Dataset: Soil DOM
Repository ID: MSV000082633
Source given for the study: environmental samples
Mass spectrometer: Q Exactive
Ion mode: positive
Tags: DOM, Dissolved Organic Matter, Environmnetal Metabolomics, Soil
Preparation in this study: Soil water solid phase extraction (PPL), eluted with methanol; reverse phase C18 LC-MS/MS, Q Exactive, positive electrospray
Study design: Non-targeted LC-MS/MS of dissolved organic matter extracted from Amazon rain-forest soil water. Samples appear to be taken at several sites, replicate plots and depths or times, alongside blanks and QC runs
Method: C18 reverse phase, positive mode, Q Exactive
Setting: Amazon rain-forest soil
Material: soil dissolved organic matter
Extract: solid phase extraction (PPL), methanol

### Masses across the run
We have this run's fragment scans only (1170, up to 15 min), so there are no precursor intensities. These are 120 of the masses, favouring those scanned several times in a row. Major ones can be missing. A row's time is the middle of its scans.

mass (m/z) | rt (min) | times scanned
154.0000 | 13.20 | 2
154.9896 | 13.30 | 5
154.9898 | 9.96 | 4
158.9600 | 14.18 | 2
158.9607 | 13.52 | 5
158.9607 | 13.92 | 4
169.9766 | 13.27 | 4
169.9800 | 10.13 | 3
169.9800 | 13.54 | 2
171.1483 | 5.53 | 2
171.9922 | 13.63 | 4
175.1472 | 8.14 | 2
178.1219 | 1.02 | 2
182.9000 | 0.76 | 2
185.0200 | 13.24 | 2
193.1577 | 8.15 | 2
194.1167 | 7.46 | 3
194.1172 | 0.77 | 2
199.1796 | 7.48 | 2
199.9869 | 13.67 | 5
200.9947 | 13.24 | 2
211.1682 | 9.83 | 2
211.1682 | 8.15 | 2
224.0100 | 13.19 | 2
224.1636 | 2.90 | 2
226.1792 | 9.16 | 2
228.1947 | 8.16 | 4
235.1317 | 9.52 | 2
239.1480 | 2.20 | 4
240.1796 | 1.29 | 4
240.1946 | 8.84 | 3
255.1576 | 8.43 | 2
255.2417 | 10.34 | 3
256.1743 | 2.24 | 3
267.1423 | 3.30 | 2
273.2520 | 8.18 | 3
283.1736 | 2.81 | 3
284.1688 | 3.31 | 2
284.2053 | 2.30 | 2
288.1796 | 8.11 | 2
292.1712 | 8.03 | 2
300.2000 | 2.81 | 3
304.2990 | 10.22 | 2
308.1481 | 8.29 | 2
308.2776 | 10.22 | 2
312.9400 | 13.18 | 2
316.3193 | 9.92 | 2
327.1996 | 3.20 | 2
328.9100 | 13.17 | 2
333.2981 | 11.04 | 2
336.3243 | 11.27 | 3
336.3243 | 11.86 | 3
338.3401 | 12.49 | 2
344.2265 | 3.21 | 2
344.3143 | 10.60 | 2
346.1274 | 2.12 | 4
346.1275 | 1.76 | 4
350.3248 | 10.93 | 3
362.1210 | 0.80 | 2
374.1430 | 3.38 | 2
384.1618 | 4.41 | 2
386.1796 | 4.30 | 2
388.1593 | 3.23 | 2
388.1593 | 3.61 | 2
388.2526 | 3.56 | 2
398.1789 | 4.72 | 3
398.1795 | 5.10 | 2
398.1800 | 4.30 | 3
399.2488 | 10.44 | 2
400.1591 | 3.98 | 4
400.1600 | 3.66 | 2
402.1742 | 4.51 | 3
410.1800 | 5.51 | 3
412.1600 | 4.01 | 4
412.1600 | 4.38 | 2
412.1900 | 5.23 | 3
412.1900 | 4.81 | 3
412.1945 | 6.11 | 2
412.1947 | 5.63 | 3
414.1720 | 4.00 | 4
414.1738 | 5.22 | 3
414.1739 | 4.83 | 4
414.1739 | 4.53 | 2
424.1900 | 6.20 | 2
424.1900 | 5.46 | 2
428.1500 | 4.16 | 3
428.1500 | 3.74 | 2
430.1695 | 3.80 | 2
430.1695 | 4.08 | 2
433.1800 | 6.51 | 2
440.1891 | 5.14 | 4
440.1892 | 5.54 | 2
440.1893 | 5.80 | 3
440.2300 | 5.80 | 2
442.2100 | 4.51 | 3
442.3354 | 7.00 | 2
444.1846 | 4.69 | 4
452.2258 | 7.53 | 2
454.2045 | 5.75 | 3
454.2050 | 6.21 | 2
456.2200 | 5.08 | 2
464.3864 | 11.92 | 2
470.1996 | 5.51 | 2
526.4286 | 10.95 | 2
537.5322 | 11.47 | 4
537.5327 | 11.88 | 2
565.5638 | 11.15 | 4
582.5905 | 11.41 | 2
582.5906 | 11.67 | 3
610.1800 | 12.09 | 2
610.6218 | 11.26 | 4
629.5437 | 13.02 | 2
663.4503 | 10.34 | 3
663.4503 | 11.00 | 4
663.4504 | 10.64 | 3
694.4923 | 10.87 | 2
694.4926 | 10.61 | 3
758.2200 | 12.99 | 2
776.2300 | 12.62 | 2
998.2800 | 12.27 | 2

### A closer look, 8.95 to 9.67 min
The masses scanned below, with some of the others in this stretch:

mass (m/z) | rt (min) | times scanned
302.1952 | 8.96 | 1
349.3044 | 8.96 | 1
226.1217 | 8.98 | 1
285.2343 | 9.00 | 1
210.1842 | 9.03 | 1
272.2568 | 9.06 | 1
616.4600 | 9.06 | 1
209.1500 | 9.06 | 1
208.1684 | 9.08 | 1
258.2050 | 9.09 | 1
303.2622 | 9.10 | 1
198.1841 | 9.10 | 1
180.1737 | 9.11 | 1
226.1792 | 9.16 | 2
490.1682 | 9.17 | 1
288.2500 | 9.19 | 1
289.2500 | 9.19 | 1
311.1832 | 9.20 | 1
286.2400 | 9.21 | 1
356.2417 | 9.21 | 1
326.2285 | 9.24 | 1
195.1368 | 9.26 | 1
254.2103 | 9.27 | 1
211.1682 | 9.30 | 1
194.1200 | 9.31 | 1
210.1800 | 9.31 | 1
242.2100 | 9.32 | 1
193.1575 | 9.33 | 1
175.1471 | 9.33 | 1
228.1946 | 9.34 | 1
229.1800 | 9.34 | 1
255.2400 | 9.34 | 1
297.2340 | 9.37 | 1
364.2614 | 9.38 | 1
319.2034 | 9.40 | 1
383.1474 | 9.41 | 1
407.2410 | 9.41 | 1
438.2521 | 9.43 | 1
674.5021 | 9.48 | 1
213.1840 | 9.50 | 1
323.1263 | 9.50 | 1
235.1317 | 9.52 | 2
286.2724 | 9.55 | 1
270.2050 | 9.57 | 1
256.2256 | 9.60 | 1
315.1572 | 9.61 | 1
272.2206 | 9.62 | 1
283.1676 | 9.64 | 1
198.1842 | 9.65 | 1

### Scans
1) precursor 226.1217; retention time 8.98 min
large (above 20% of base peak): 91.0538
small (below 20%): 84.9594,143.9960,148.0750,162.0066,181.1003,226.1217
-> The ion is C15H16NO+.
Peak assignments: m/z 91.0538 C7H7+; m/z 148.0750 C9H10NO+ loss of C6H6; m/z 181.1003 C14H13+ loss of CH3NO; m/z 226.1217 C15H16NO+ (precursor)

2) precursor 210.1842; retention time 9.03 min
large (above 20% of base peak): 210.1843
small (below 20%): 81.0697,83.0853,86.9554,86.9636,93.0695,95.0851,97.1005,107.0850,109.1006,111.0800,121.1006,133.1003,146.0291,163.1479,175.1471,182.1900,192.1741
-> The ion is C13H24NO+.
Peak assignments: m/z 81.0697 C6H9+; m/z 83.0853 C6H11+; m/z 93.0695 C7H9+; m/z 95.0851 C7H11+; m/z 97.1005 C7H13+; m/z 107.0850 C8H11+; m/z 109.1006 C8H13+; m/z 111.0800 C7H11O+ loss of C6H13N; m/z 121.1006 C9H13+ loss of C4H11NO; m/z 133.1003 C10H13+; m/z 163.1479 C12H19+ loss of CH5NO; m/z 175.1471 C13H19+ loss of H2O + NH3; m/z 182.1900 C12H24N+ loss of CO; m/z 192.1741 C13H22N+ loss of H2O; m/z 210.1843 C13H24NO+ (precursor)

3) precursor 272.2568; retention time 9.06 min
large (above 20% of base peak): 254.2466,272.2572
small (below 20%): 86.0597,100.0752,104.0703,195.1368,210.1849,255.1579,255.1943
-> Ion C16H34NO2+, likely [M+H]+ of C16H33NO2; structure open.
Ranked candidates for C16H33NO2 [M+H]+: CCCCCCCCCCCCN1CCOC(O)C1 (in silico), p=0.11; not listed, p=0.89
Peak assignments: m/z 86.0597 C4H8NO+; m/z 100.0752 C5H10NO+; m/z 254.2466 C16H32NO+ loss of H2O; m/z 272.2572 C16H34NO2+ (precursor)

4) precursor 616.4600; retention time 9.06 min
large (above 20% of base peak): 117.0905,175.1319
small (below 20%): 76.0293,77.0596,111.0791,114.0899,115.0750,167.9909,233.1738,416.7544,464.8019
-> PPG (10), CC(O)COC(C)COC(C)COC(C)COC(C)COC(C)COC(C)COC(C)COC(C)COC(C)CO or a close isomer (C30H62O11, [M+NH4]+).
Ranked candidates for C30H62O11 [M+NH4]+: PPG (10), CC(O)COC(C)COC(C)COC(C)COC(C)COC(C)COC(C)COC(C)COC(C)COC(C)CO, p=0.46; CC(O)COC(C)COC(C)COC(C)COC(C)COCC(C)OCC(C)OCC(C)OCC(C)OCC(C)O, p=0.10; not listed, p=0.44
Peak assignments: m/z 77.0596 C3H9O2+; m/z 111.0791 C7H11O+; m/z 115.0750 C6H11O2+; m/z 117.0905 C6H13O2+; m/z 175.1319 C9H19O3+; m/z 233.1738 C12H25O4+

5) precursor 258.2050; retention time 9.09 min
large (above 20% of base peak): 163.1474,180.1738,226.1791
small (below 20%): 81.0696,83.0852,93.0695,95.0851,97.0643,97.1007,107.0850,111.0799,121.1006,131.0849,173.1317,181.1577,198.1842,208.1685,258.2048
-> The ion is C14H28NO3+.
Peak assignments: m/z 81.0696 C6H9+; m/z 83.0852 C6H11+; m/z 95.0851 C7H11+; m/z 97.1007 C7H13+; m/z 107.0850 C8H11+; m/z 121.1006 C9H13+; m/z 163.1474 C12H19+; m/z 173.1317 C13H17+; m/z 180.1738 C12H22N+ loss of C2H6O3; m/z 181.1577 C12H21O+ loss of C2H7NO2; m/z 198.1842 C12H24NO+ loss of C2H4O2; m/z 208.1685 C13H22NO+; m/z 226.1791 C13H24NO2+ loss of CH4O; m/z 258.2048 C14H28NO3+ (precursor)

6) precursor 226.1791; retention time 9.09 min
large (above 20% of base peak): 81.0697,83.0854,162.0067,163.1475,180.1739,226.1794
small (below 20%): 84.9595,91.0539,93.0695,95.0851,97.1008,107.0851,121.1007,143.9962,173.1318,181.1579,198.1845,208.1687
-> The ion is C13H24NO2+.
Ranked candidates: 13-amino-13-oxotridecanoic acid, NC(=O)CCCCCCCCCCCC(=O)O as [M+H-H2O]+ (in silico), p=0.07; 12-cyanododecanoic acid, N#CCCCCCCCCCCCC(=O)O as [M+H]+, p=0.04; not listed, p=0.89
Peak assignments: m/z 81.0697 C6H9+; m/z 83.0854 C6H11+; m/z 91.0539 C7H7+; m/z 93.0695 C7H9+; m/z 95.0851 C7H11+; m/z 97.1008 C7H13+; m/z 107.0851 C8H11+; m/z 121.1007 C9H13+; m/z 163.1475 C12H19+ loss of CH5NO2; m/z 173.1318 C13H17+ loss of 2 H2O + NH3; m/z 180.1739 C12H22N+ loss of CH2O2; m/z 181.1579 C12H21O+ loss of CH3NO; m/z 198.1845 C12H24NO+ loss of CO; m/z 208.1687 C13H22NO+ loss of H2O; m/z 226.1794 C13H24NO2+ (precursor)

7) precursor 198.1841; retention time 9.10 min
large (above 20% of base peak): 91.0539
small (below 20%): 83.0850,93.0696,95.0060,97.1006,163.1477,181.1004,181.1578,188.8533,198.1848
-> The ion is C12H24NO+.
Peak assignments: m/z 91.0539 C7H7+; m/z 198.1848 C12H24NO+ (precursor)

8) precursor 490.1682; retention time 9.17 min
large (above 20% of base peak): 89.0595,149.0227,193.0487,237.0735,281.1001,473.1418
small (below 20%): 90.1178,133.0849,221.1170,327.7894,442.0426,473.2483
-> Ion C24H28NO10+, likely [M+NH4]+ of C24H24O10; structure open. Class: Carboxylic acids and derivatives.
Peak assignments: m/z 89.0595 C4H9O2+; m/z 133.0849 C6H13O3+; m/z 149.0227 C8H5O3+; m/z 193.0487 C10H9O4+; m/z 281.1001 C14H17O6+; m/z 473.1418 C24H25O10+ loss of NH3

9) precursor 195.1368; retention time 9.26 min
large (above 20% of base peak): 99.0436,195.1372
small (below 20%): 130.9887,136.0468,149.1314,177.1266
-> The ion is C12H19O2+.
Peak assignments: m/z 99.0436 C5H7O2+ loss of C7H12; m/z 195.1372 C12H19O2+ (precursor)

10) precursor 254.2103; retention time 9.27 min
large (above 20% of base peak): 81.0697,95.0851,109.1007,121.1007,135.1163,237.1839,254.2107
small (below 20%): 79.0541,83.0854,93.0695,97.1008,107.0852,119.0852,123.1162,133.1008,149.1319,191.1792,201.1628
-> The ion is C15H28NO2+.
Peak assignments: m/z 79.0541 C6H7+; m/z 81.0697 C6H9+; m/z 83.0854 C6H11+; m/z 93.0695 C7H9+; m/z 95.0851 C7H11+; m/z 97.1008 C7H13+; m/z 107.0852 C8H11+; m/z 109.1007 C8H13+; m/z 119.0852 C9H11+; m/z 121.1007 C9H13+; m/z 123.1162 C9H15+; m/z 133.1008 C10H13+; m/z 135.1163 C10H15+; m/z 149.1319 C11H17+; m/z 191.1792 C14H23+ loss of CH5NO2; m/z 201.1628 C15H21+ loss of 2 H2O + NH3; m/z 237.1839 C15H25O2+ loss of NH3; m/z 254.2107 C15H28NO2+ (precursor)

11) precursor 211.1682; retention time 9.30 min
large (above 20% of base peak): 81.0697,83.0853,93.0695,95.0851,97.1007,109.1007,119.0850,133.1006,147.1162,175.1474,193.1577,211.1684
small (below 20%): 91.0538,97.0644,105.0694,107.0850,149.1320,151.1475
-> Level 3: related to the [M+H-H2O]+ ion of 3-hydroxylauric acid, CCCCCCCCCC(O)CC(=O)O, with +C (+12.0000 Da). Ion formula C13H23O2+. The link is tentative.
Peak assignments: m/z 81.0697 C6H9+; m/z 83.0853 C6H11+; m/z 91.0538 C7H7+; m/z 93.0695 C7H9+; m/z 95.0851 C7H11+; m/z 97.0644 C6H9O+; m/z 97.1007 C7H13+; m/z 105.0694 C8H9+; m/z 107.0850 C8H11+; m/z 109.1007 C8H13+; m/z 133.1006 C10H13+; m/z 147.1162 C11H15+; m/z 149.1320 C11H17+ loss of C2H6O2; m/z 151.1475 C11H19+ loss of C2H4O2; m/z 175.1474 C13H19+ loss of 2 H2O; m/z 193.1577 C13H21O+ loss of H2O; m/z 211.1684 C13H23O2+ (precursor)

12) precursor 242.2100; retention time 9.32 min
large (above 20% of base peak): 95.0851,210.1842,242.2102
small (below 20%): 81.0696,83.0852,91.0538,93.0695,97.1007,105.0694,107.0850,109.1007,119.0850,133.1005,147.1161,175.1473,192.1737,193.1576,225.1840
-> The ion is C14H28NO2+.
Peak assignments: m/z 81.0696 C6H9+; m/z 83.0852 C6H11+; m/z 91.0538 C7H7+; m/z 93.0695 C7H9+; m/z 95.0851 C7H11+; m/z 97.1007 C7H13+; m/z 105.0694 C8H9+; m/z 107.0850 C8H11+; m/z 109.1007 C8H13+; m/z 119.0850 C9H11+; m/z 133.1005 C10H13+; m/z 147.1161 C11H15+; m/z 175.1473 C13H19+; m/z 192.1737 C13H22N+; m/z 193.1576 C13H21O+; m/z 210.1842 C13H24NO+ loss of CH4O; m/z 225.1840 C14H25O2+ loss of NH3; m/z 242.2102 C14H28NO2+ (precursor)

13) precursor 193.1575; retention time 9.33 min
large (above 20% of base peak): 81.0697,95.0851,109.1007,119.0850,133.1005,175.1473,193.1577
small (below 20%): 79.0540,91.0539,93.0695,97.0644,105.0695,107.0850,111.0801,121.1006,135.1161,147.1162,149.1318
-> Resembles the [M+H-H2O]+ spectrum of FA 14:1 (m/z 209.1900); the precursor differs by -CH4. Ion formula C13H21O+. The link is tentative.
Peak assignments: m/z 79.0540 C6H7+; m/z 81.0697 C6H9+; m/z 91.0539 C7H7+; m/z 93.0695 C7H9+; m/z 95.0851 C7H11+ loss of C6H10O; m/z 97.0644 C6H9O+ loss of C7H12; m/z 105.0695 C8H9+ loss of C5H12O; m/z 107.0850 C8H11+ loss of C5H10O; m/z 109.1007 C8H13+ loss of C5H8O; m/z 111.0801 C7H11O+ loss of C6H10; m/z 119.0850 C9H11+ loss of C4H10O; m/z 121.1006 C9H13+ loss of C4H8O; m/z 133.1005 C10H13+ loss of C3H8O; m/z 135.1161 C10H15+ loss of C3H6O; m/z 147.1162 C11H15+ loss of C2H6O; m/z 149.1318 C11H17+ loss of C2H4O; m/z 175.1473 C13H19+ loss of H2O; m/z 193.1577 C13H21O+ (precursor)

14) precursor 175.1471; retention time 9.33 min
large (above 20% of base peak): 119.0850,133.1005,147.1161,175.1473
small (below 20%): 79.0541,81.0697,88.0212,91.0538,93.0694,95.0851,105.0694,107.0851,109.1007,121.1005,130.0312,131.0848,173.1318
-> The ion is C13H19+.
Peak assignments: m/z 79.0541 C6H7+ loss of C7H12; m/z 81.0697 C6H9+ loss of C7H10; m/z 91.0538 C7H7+ loss of C6H12; m/z 93.0694 C7H9+ loss of C6H10; m/z 95.0851 C7H11+ loss of C6H8; m/z 105.0694 C8H9+ loss of C5H10; m/z 107.0851 C8H11+ loss of C5H8; m/z 109.1007 C8H13+ loss of C5H6; m/z 119.0850 C9H11+ loss of C4H8; m/z 131.0848 C10H11+ loss of C3H8; m/z 133.1005 C10H13+ loss of C3H6; m/z 147.1161 C11H15+ loss of C2H4; m/z 175.1473 C13H19+ (precursor)

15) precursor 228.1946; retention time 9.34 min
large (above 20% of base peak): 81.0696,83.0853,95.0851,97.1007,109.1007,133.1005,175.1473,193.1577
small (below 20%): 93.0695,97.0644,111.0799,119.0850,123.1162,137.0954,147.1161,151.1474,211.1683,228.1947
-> The ion is C13H26NO2+.
Peak assignments: m/z 81.0696 C6H9+; m/z 83.0853 C6H11+; m/z 93.0695 C7H9+; m/z 95.0851 C7H11+; m/z 97.0644 C6H9O+; m/z 97.1007 C7H13+; m/z 109.1007 C8H13+; m/z 111.0799 C7H11O+; m/z 119.0850 C9H11+; m/z 123.1162 C9H15+; m/z 133.1005 C10H13+; m/z 147.1161 C11H15+; m/z 151.1474 C11H19+ loss of C2H7NO2; m/z 175.1473 C13H19+ loss of 2 H2O + NH3; m/z 193.1577 C13H21O+ loss of H2O + NH3; m/z 211.1683 C13H23O2+ loss of NH3; m/z 228.1947 C13H26NO2+ (precursor)

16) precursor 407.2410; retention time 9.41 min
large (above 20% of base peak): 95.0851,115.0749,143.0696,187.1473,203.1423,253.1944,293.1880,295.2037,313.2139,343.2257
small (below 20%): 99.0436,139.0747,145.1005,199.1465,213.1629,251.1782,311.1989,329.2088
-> Best ion formula, uncertain: C23H35O6+.
Peak assignments: m/z 95.0851 C7H11+; m/z 99.0436 C5H7O2+; m/z 115.0749 C6H11O2+; m/z 139.0747 C8H11O2+; m/z 143.0696 C7H11O3+; m/z 145.1005 C11H13+; m/z 187.1473 C14H19+; m/z 199.1465 C15H19+; m/z 203.1423 C14H19O+; m/z 213.1629 C16H21+; m/z 253.1944 C19H25+; m/z 293.1880 C21H25O+; m/z 295.2037 C21H27O+; m/z 311.1989 C21H27O2+; m/z 313.2139 C21H29O2+ loss of C2H6O4; m/z 329.2088 C21H29O3+ loss of C2H6O3; m/z 343.2257 C22H31O3+ loss of CH2O2 + H2O

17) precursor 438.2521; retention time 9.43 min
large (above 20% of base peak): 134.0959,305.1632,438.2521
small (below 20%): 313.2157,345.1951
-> Ion C29H32N3O+, likely [M+H]+ of C29H31N3O; structure open.
Peak assignments: m/z 134.0959 C9H12N+; m/z 305.1632 C20H21N2O+; m/z 345.1951 C23H25N2O+ loss of C6H7N; m/z 438.2521 C29H32N3O+ (precursor)

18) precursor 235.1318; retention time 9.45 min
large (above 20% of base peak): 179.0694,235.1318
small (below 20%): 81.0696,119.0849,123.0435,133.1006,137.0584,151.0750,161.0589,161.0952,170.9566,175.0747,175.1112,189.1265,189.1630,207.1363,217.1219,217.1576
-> The ion is C14H19O3+.
Peak assignments: m/z 151.0750 C9H11O2+ loss of C5H8O; m/z 161.0589 C10H9O2+ loss of C4H10O; m/z 161.0952 C11H13O+ loss of C3H6O2; m/z 175.0747 C11H11O2+ loss of C3H8O; m/z 175.1112 C12H15O+ loss of C2H4O2; m/z 179.0694 C10H11O3+ loss of C4H8; m/z 189.1265 C13H17O+ loss of CH2O2; m/z 217.1219 C14H17O2+ loss of H2O; m/z 235.1318 C14H19O3+ (precursor)

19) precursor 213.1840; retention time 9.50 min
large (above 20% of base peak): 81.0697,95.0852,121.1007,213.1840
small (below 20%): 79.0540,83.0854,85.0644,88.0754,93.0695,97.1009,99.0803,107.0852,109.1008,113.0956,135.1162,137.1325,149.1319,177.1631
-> Ion C13H25O2+, likely [M+H]+ of C13H24O2; structure open.
Peak assignments: m/z 79.0540 C6H7+; m/z 81.0697 C6H9+; m/z 83.0854 C6H11+; m/z 85.0644 C5H9O+; m/z 93.0695 C7H9+; m/z 95.0852 C7H11+; m/z 97.1009 C7H13+; m/z 99.0803 C6H11O+; m/z 107.0852 C8H11+; m/z 109.1008 C8H13+; m/z 113.0956 C7H13O+; m/z 135.1162 C10H15+; m/z 137.1325 C10H17+ loss of C3H8O2; m/z 149.1319 C11H17+; m/z 177.1631 C13H21+ loss of 2 H2O; m/z 213.1840 C13H25O2+ (precursor)

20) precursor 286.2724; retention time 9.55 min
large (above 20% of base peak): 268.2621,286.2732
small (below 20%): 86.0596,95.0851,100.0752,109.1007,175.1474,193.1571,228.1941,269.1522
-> Ion C17H36NO2+, likely [M+H]+ of C17H35NO2; structure open.
Peak assignments: m/z 86.0596 C4H8NO+; m/z 100.0752 C5H10NO+; m/z 228.1941 C13H26NO2+ loss of C4H10; m/z 268.2621 C17H34NO+ loss of H2O; m/z 286.2732 C17H36NO2+ (precursor)

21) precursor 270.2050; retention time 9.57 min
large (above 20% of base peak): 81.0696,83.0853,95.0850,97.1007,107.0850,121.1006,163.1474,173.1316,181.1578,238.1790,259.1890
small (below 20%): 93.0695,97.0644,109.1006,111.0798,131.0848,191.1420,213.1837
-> The ion is C15H28NO3+.
Peak assignments: m/z 81.0696 C6H9+; m/z 83.0853 C6H11+; m/z 93.0695 C7H9+; m/z 95.0850 C7H11+; m/z 97.0644 C6H9O+; m/z 97.1007 C7H13+; m/z 107.0850 C8H11+; m/z 109.1006 C8H13+; m/z 111.0798 C7H11O+; m/z 121.1006 C9H13+; m/z 131.0848 C10H11+; m/z 163.1474 C12H19+; m/z 173.1316 C13H17+; m/z 181.1578 C12H21O+ loss of C3H7NO2; m/z 191.1420 C13H19O+; m/z 213.1837 C13H25O2+ loss of C2H3NO; m/z 238.1790 C14H24NO2+ loss of CH4O

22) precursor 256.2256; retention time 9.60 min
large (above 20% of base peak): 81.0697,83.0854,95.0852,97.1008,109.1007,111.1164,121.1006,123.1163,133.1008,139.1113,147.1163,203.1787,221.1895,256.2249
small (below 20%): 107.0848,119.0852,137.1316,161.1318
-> The ion is C15H30NO2+.
Peak assignments: m/z 81.0697 C6H9+; m/z 83.0854 C6H11+; m/z 95.0852 C7H11+; m/z 97.1008 C7H13+; m/z 107.0848 C8H11+; m/z 109.1007 C8H13+; m/z 111.1164 C8H15+; m/z 119.0852 C9H11+; m/z 121.1006 C9H13+; m/z 123.1163 C9H15+; m/z 133.1008 C10H13+; m/z 137.1316 C10H17+; m/z 139.1113 C9H15O+; m/z 161.1318 C12H17+; m/z 203.1787 C15H23+ loss of 2 H2O + NH3; m/z 221.1895 C15H25O+ loss of H2O + NH3; m/z 256.2249 C15H30NO2+ (precursor)

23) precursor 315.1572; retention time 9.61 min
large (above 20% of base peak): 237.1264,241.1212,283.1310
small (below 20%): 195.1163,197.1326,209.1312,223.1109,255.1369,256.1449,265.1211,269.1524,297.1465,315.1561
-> The ion is C19H23O4+.
Peak assignments: m/z 209.1312 C16H17+; m/z 223.1109 C16H15O+ loss of C3H8O3; m/z 237.1264 C17H17O+ loss of C2H6O3; m/z 241.1212 C16H17O2+ loss of C3H6O2; m/z 255.1369 C17H19O2+ loss of C2H4O2; m/z 269.1524 C18H21O2+ loss of CH2O2; m/z 283.1310 C18H19O3+ loss of CH4O

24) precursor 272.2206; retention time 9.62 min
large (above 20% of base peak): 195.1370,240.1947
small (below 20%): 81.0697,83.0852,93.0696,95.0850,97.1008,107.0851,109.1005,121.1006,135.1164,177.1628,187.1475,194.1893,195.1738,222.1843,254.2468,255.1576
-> The ion is C15H30NO3+.
Peak assignments: m/z 81.0697 C6H9+; m/z 95.0850 C7H11+; m/z 97.1008 C7H13+; m/z 107.0851 C8H11+; m/z 109.1005 C8H13+; m/z 121.1006 C9H13+; m/z 135.1164 C10H15+; m/z 177.1628 C13H21+; m/z 187.1475 C14H19+; m/z 194.1893 C13H24N+ loss of C2H6O3; m/z 195.1370 C12H19O2+; m/z 195.1738 C13H23O+ loss of C2H7NO2; m/z 222.1843 C14H24NO+; m/z 240.1947 C14H26NO2+ loss of CH4O

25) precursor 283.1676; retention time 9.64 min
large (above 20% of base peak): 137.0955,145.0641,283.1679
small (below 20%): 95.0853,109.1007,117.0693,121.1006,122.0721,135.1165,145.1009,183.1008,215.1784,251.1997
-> The ion is C19H23O2+.
Peak assignments: m/z 95.0853 C7H11+; m/z 109.1007 C8H13+; m/z 117.0693 C9H9+; m/z 137.0955 C9H13O+; m/z 145.0641 C10H9O+; m/z 283.1679 C19H23O2+ (precursor)

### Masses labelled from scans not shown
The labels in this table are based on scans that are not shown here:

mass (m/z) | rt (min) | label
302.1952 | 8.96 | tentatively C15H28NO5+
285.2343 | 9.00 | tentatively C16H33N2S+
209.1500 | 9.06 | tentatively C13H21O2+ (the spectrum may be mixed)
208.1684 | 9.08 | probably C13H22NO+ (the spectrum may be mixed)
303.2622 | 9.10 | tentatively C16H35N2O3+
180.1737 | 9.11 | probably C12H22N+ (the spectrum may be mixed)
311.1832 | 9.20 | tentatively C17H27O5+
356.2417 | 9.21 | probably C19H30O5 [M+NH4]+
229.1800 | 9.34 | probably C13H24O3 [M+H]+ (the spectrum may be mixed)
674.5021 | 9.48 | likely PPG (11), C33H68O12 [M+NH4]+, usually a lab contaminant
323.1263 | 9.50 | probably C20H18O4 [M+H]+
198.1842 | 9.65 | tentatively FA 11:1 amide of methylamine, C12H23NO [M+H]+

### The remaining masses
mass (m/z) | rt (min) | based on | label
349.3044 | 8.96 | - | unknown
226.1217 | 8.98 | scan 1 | C15H16NO+
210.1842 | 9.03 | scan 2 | C13H24NO+
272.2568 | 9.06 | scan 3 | probably C16H33NO2 [M+H]+
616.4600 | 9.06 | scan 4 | PPG (10) or an isomer, C30H62O11 [M+NH4]+, usually a lab contaminant
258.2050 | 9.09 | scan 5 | C14H28NO3+
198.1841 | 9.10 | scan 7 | C12H24NO+
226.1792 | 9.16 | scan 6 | C13H24NO2+
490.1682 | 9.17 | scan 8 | probably C24H24O10 [M+NH4]+
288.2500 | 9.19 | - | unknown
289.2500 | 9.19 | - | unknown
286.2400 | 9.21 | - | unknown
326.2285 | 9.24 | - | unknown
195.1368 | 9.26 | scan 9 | C12H19O2+
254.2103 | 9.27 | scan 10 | C15H28NO2+
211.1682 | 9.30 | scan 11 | C13H23O2+
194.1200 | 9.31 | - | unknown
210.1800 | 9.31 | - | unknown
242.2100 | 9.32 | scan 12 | C14H28NO2+
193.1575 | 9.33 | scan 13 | C13H21O+
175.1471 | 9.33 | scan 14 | C13H19+
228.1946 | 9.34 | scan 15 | C13H26NO2+
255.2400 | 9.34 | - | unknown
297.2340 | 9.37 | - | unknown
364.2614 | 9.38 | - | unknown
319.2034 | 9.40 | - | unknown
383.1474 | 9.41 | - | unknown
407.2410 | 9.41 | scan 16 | tentatively C23H35O6+
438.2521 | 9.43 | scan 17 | probably C29H31N3O [M+H]+
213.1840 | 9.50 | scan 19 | probably C13H24O2 [M+H]+
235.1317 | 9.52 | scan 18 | C14H19O3+
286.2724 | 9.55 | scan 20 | probably C17H35NO2 [M+H]+
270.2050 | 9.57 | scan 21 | C15H28NO3+
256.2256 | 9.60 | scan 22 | C15H30NO2+
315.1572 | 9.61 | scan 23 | C19H23O4+
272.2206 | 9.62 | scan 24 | C15H30NO3+
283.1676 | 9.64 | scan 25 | C19H23O2+